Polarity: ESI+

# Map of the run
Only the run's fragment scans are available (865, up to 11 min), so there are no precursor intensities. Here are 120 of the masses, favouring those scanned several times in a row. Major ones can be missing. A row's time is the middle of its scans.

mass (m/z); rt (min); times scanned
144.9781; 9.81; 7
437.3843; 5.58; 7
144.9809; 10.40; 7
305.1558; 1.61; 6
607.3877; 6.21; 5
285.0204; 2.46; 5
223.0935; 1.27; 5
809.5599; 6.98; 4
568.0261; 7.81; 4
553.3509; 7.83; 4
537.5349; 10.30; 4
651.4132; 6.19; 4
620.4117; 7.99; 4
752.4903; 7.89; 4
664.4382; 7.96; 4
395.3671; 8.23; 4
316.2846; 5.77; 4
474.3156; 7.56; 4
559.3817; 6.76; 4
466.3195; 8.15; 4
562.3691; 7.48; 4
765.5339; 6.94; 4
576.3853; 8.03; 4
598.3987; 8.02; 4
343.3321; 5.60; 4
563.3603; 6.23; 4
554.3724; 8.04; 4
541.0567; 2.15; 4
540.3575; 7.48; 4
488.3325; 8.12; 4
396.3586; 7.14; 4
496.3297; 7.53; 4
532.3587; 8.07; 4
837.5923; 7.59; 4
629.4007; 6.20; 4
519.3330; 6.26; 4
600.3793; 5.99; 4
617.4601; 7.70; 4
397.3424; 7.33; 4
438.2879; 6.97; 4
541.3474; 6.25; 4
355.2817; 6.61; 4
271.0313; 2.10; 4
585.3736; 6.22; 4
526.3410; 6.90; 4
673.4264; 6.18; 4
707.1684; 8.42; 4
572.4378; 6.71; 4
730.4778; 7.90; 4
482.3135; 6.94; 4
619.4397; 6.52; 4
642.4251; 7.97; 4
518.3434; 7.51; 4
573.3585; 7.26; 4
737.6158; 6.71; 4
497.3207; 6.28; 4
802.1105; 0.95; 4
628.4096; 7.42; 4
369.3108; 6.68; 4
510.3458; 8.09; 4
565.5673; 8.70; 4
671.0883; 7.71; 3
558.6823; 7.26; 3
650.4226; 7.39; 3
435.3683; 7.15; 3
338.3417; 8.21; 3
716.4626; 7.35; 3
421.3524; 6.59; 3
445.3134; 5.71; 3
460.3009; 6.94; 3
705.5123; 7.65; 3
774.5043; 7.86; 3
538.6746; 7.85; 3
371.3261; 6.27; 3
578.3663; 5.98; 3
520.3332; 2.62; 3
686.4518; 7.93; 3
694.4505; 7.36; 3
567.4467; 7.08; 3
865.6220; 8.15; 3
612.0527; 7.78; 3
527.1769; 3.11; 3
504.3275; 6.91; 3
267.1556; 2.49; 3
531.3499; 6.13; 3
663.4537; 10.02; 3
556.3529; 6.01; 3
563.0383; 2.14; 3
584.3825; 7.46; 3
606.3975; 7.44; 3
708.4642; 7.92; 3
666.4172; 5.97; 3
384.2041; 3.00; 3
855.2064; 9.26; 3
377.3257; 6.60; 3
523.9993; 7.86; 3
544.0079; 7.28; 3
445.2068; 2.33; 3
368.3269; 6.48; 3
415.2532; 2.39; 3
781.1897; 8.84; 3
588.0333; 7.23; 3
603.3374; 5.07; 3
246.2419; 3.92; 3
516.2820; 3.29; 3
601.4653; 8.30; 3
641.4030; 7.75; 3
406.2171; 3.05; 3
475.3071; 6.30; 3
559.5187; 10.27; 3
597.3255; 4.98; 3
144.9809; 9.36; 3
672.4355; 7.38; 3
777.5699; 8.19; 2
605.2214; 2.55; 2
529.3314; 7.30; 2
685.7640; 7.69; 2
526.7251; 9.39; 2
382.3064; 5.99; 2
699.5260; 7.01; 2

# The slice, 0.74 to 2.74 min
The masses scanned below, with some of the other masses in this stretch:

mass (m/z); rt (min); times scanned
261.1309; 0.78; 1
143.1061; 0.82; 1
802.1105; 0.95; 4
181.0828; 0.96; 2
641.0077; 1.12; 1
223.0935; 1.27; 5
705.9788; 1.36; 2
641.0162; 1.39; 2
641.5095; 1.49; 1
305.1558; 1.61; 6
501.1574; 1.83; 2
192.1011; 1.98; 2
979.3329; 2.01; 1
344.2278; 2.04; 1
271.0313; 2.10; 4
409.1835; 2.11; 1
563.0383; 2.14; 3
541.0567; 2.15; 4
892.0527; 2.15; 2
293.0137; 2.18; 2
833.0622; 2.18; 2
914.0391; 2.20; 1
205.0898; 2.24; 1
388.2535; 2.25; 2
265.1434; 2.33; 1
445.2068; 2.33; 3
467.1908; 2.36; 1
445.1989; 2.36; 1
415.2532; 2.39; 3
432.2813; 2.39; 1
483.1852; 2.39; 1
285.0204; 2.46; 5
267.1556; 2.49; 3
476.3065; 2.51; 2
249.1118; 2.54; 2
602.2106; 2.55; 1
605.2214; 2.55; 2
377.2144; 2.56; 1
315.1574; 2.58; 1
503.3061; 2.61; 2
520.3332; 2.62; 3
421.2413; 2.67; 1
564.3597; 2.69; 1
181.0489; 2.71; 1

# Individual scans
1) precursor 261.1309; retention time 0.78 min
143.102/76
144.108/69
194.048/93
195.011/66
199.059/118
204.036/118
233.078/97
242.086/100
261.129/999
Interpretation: Tentative composition C10H22NaO6+. Another ion of the same compound would help confirm this.

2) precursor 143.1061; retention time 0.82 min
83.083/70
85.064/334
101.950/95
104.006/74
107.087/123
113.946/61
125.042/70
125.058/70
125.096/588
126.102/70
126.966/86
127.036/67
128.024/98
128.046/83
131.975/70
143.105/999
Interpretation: Ion formula C8H15O2+; adduct and structure open. This scan alone may not settle the call.

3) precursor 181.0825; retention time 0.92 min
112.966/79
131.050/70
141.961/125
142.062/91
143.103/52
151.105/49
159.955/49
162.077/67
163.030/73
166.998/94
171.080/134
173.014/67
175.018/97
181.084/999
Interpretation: Tentative composition C8H14NaO3+. This scan alone may not settle the call.

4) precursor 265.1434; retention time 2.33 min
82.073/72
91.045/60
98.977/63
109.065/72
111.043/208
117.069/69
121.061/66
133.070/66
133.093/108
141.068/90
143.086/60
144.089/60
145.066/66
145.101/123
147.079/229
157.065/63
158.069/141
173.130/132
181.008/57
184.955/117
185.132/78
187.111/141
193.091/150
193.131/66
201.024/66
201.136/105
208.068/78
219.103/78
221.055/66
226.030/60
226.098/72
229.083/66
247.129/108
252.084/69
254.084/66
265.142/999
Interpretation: Ion formula C15H21O4+; adduct and structure open.

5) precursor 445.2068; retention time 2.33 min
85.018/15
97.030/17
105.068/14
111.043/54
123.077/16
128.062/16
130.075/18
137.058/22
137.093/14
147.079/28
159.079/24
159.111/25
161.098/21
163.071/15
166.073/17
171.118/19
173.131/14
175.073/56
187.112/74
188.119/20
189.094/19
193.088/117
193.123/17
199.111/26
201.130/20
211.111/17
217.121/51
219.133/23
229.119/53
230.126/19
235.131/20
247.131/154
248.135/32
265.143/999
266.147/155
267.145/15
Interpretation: Ion C21H33O10+, likely [M+H]+ of C21H32O10; structure open. This scan alone may not settle the call.
Ranked candidates for C21H32O10 [M+H]+:
- dihydrophaseic acid 4-O-glucoside, CC(C=CC1(O)C2(C)COC1(C)CC(OC1OC(CO)C(O)C(O)C1O)C2)=CC(=O)O: 0.19
- other: 0.81
Peaks:
- m/z 187.112 C13H15O+
- m/z 217.121 C14H17O2+
- m/z 247.131 C15H19O3+
- m/z 265.143 C15H21O4+

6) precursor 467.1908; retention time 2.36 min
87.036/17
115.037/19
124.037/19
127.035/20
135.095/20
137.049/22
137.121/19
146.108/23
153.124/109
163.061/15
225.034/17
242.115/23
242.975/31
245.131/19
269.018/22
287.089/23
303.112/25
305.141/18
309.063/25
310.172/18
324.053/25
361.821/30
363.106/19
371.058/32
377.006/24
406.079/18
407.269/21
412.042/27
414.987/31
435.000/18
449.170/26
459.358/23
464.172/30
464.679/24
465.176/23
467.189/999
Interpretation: Tentative composition C21H32NaO10+. This scan alone may not settle the call.

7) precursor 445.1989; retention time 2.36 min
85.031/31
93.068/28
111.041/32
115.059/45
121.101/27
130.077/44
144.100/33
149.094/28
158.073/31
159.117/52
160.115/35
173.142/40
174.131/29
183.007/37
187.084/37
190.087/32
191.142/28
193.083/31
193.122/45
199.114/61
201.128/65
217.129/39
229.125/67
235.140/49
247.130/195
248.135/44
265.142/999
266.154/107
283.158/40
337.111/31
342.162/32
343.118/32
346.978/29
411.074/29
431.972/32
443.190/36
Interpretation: Small ions: 159.117 C12H15+. No formula scored well. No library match.

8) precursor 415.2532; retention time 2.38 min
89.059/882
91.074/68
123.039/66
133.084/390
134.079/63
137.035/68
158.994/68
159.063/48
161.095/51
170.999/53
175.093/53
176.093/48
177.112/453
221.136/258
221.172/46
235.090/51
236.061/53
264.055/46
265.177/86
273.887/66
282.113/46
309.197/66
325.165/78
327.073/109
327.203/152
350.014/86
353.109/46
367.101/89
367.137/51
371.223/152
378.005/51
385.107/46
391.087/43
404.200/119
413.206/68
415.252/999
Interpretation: [M+H]+ of C18H38O10, probably Nonaethylene glycol, OCCOCCOCCOCCOCCOCCOCCOCCOCCO. Likely class: Organooxygen compounds.
Ranked candidates for C18H38O10 [M+H]+:
- Nonaethylene glycol, OCCOCCOCCOCCOCCOCCOCCOCCOCCO: 0.81
- OCCOCCOCCOCC(COCCO)COCCOCCOCCO: 0.06
- OCCOCCOCCOCCOCCOCC(O)CCC(CO)(CO)CO: 0.04
- other: 0.09
Peaks:
- m/z 89.059 C4H9O2+ from *CCOCCO
- m/z 177.112 C8H17O4+ from *CCOCCOCCOCCO
- m/z 415.252 C18H39O10+ (precursor)

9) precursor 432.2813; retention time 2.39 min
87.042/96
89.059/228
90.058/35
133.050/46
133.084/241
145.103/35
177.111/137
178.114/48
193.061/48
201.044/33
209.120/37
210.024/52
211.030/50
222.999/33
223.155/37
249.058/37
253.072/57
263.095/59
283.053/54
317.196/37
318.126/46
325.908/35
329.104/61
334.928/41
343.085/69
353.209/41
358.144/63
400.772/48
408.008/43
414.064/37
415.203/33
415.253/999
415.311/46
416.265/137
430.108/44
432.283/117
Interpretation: Comes out with scan 8, and together they fit one molecule, C18H38O10, as [M+H]+ there and [M+NH4]+ here. That would make the ion C18H42NO10+.
Peaks:
- m/z 89.059 C4H9O2+
- m/z 133.050 C5H9O4+
- m/z 415.253 C18H39O10+ loss of NH3
- m/z 432.283 C18H42NO10+ (precursor)

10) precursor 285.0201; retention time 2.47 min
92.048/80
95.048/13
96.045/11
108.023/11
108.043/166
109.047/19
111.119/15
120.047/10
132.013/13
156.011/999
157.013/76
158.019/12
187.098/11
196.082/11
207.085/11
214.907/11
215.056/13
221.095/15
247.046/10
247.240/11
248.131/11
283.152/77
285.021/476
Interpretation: Tentatively Sulfachloropyridazine, Nc1ccc(S(=O)(=O)Nc2ccc(Cl)nn2)cc1 (C10H9ClN4O2S, [M+H]+). Likely class: Benzene and substituted derivatives. This scan alone may not settle the call.
Ranked candidates for C10H9ClN4O2S [M+H]+:
- Sulfachloropyridazine, Nc1ccc(S(=O)(=O)Nc2ccc(Cl)nn2)cc1: 0.54
- Sulfaclozine, Nc1ccc(S(=O)(=O)Nc2cncc(Cl)n2)cc1: 0.32
- other: 0.14
Peaks:
- m/z 108.043 C6H6NO+
- m/z 156.011 C6H6NO2S+
- m/z 285.021 C10H10ClN4O2S+ (precursor)

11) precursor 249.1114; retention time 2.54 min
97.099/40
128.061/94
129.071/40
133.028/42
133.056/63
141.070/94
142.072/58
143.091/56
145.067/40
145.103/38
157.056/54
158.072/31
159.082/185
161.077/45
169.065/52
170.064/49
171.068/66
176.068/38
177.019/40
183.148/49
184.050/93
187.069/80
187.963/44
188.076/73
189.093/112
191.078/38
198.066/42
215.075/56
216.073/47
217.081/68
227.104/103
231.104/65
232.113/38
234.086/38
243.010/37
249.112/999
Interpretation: Ion formula C14H17O4+; adduct and structure open. This scan alone may not settle the call.

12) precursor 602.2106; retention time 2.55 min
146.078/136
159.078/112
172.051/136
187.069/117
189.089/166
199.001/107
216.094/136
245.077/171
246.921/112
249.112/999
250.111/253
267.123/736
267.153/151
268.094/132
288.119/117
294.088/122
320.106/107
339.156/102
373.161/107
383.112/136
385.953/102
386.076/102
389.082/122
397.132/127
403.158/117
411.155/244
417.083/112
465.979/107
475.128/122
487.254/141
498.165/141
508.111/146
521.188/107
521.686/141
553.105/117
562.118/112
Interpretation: Tentative formulas, best first: C25H37N3O12P+ 0.09. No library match.

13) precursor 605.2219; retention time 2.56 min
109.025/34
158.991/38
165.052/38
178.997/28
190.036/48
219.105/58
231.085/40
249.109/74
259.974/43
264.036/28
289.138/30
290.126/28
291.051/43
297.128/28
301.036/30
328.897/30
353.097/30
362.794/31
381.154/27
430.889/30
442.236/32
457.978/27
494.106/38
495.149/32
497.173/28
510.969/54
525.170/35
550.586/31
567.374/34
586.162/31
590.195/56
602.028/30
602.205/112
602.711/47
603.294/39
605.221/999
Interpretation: Ion formula C28H38NaO13+; adduct and structure open. This scan alone may not settle the call.

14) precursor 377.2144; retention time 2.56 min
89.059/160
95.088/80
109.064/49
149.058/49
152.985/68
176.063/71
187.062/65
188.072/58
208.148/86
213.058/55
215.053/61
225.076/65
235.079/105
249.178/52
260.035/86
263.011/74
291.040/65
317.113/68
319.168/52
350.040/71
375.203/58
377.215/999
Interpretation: Ion formula C16H34NaO8+; adduct and structure open. Another ion of the same compound would help confirm this.

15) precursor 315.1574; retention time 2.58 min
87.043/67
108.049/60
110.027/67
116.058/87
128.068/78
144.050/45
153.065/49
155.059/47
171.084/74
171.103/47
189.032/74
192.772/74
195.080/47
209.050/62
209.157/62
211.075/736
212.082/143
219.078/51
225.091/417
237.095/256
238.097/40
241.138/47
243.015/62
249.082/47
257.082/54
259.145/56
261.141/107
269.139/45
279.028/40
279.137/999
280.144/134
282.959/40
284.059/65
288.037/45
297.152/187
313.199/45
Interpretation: Tentative composition C19H23O4+. This scan alone may not settle the call.
Peaks:
- m/z 87.043 C4H7O2+
- m/z 195.080 C14H11O+
- m/z 211.075 C14H11O2+
- m/z 212.082 C14H12O2+•
- m/z 225.091 C15H13O2+ loss of C4H10O2
- m/z 279.137 C19H19O2+ loss of 2 H2O
- m/z 280.144 C19H20O2+•

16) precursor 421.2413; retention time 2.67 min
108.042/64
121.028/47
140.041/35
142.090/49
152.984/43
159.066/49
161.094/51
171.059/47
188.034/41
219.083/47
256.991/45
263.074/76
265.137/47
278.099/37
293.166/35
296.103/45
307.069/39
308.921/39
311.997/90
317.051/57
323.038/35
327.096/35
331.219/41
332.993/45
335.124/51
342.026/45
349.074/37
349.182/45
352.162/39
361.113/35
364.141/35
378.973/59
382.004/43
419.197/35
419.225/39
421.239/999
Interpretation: Tentative composition C18H38NaO9+. Another ion of the same compound would help confirm this.

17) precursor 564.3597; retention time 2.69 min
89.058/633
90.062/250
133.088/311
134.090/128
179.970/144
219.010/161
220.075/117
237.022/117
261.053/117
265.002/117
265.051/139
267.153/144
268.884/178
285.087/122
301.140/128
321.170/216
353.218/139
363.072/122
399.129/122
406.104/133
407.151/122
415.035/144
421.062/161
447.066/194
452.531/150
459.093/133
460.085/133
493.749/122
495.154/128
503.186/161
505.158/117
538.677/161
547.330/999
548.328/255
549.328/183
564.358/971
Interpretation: Tentative composition C24H54NO13+. Much of the strong signal is not assigned to this ion.

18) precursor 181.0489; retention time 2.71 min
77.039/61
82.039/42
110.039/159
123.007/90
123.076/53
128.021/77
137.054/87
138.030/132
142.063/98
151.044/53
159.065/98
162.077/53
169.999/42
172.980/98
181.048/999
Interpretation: Tentative composition C9H9O4+. This scan alone may not settle the call.

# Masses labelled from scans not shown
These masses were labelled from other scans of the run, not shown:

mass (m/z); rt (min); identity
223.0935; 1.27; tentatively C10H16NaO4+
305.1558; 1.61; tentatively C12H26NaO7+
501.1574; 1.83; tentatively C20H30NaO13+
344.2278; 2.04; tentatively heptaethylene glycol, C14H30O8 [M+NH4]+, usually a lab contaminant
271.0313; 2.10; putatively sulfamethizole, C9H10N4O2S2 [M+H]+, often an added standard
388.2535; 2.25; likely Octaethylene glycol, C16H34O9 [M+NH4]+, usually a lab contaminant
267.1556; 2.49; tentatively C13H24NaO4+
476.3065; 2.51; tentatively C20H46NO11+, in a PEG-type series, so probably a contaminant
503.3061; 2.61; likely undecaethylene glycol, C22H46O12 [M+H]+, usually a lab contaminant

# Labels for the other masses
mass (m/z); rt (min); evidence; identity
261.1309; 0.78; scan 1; tentatively C10H22NaO6+
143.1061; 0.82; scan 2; probably C8H15O2+
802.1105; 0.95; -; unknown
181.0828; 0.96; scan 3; tentatively C8H14NaO3+
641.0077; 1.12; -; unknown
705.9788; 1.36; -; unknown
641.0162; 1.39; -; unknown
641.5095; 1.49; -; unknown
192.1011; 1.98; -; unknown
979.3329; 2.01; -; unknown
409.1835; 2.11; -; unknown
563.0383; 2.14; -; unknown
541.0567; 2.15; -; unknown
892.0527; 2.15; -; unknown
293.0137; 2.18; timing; probably [M+Na]+ of the molecule that gives 271.0313 (putatively sulfamethizole), often an added standard
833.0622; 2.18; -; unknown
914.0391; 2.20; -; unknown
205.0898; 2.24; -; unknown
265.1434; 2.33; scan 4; probably C15H21O4+
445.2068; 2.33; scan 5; probably C21H32O10 [M+H]+
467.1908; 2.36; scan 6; tentatively C21H32NaO10+
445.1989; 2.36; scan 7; unknown
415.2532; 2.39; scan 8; likely Nonaethylene glycol, C18H38O10 [M+H]+, usually a lab contaminant
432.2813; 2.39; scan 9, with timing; probably [M+NH4]+ of the molecule that gives 415.2532 (likely Nonaethylene glycol), usually a lab contaminant
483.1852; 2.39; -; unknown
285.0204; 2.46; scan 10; tentatively Sulfachloropyridazine, C10H9ClN4O2S [M+H]+, often an added standard
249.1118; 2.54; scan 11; probably C14H17O4+
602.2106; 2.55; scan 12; unknown
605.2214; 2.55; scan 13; probably C28H38NaO13+
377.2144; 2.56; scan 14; probably C16H34NaO8+
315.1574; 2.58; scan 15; tentatively C19H23O4+
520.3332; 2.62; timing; probably [M+NH4]+ of the molecule that gives 503.3061 (likely undecaethylene glycol), usually a lab contaminant
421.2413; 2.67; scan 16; tentatively C18H38NaO9+
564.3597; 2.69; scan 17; tentatively C24H54NO13+ (the spectrum may be mixed), in a PEG-type series, so probably a contaminant
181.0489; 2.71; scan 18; tentatively C9H9O4+

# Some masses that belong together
- At 2.10 min, 2 masses probably come from one molecule, putatively sulfamethizole (C9H10N4O2S2), often an added standard: 271.0313 [M+H]+ and 293.0137 [M+Na]+.
- At 2.39 min, 2 masses probably come from one molecule, likely Nonaethylene glycol (C18H38O10), usually a lab contaminant: 415.2532 [M+H]+ and 432.2813 [M+NH4]+.
- At 2.61 min, 2 masses probably come from one molecule, likely undecaethylene glycol (C22H46O12), usually a lab contaminant: 503.3061 [M+H]+ and 520.3332 [M+NH4]+.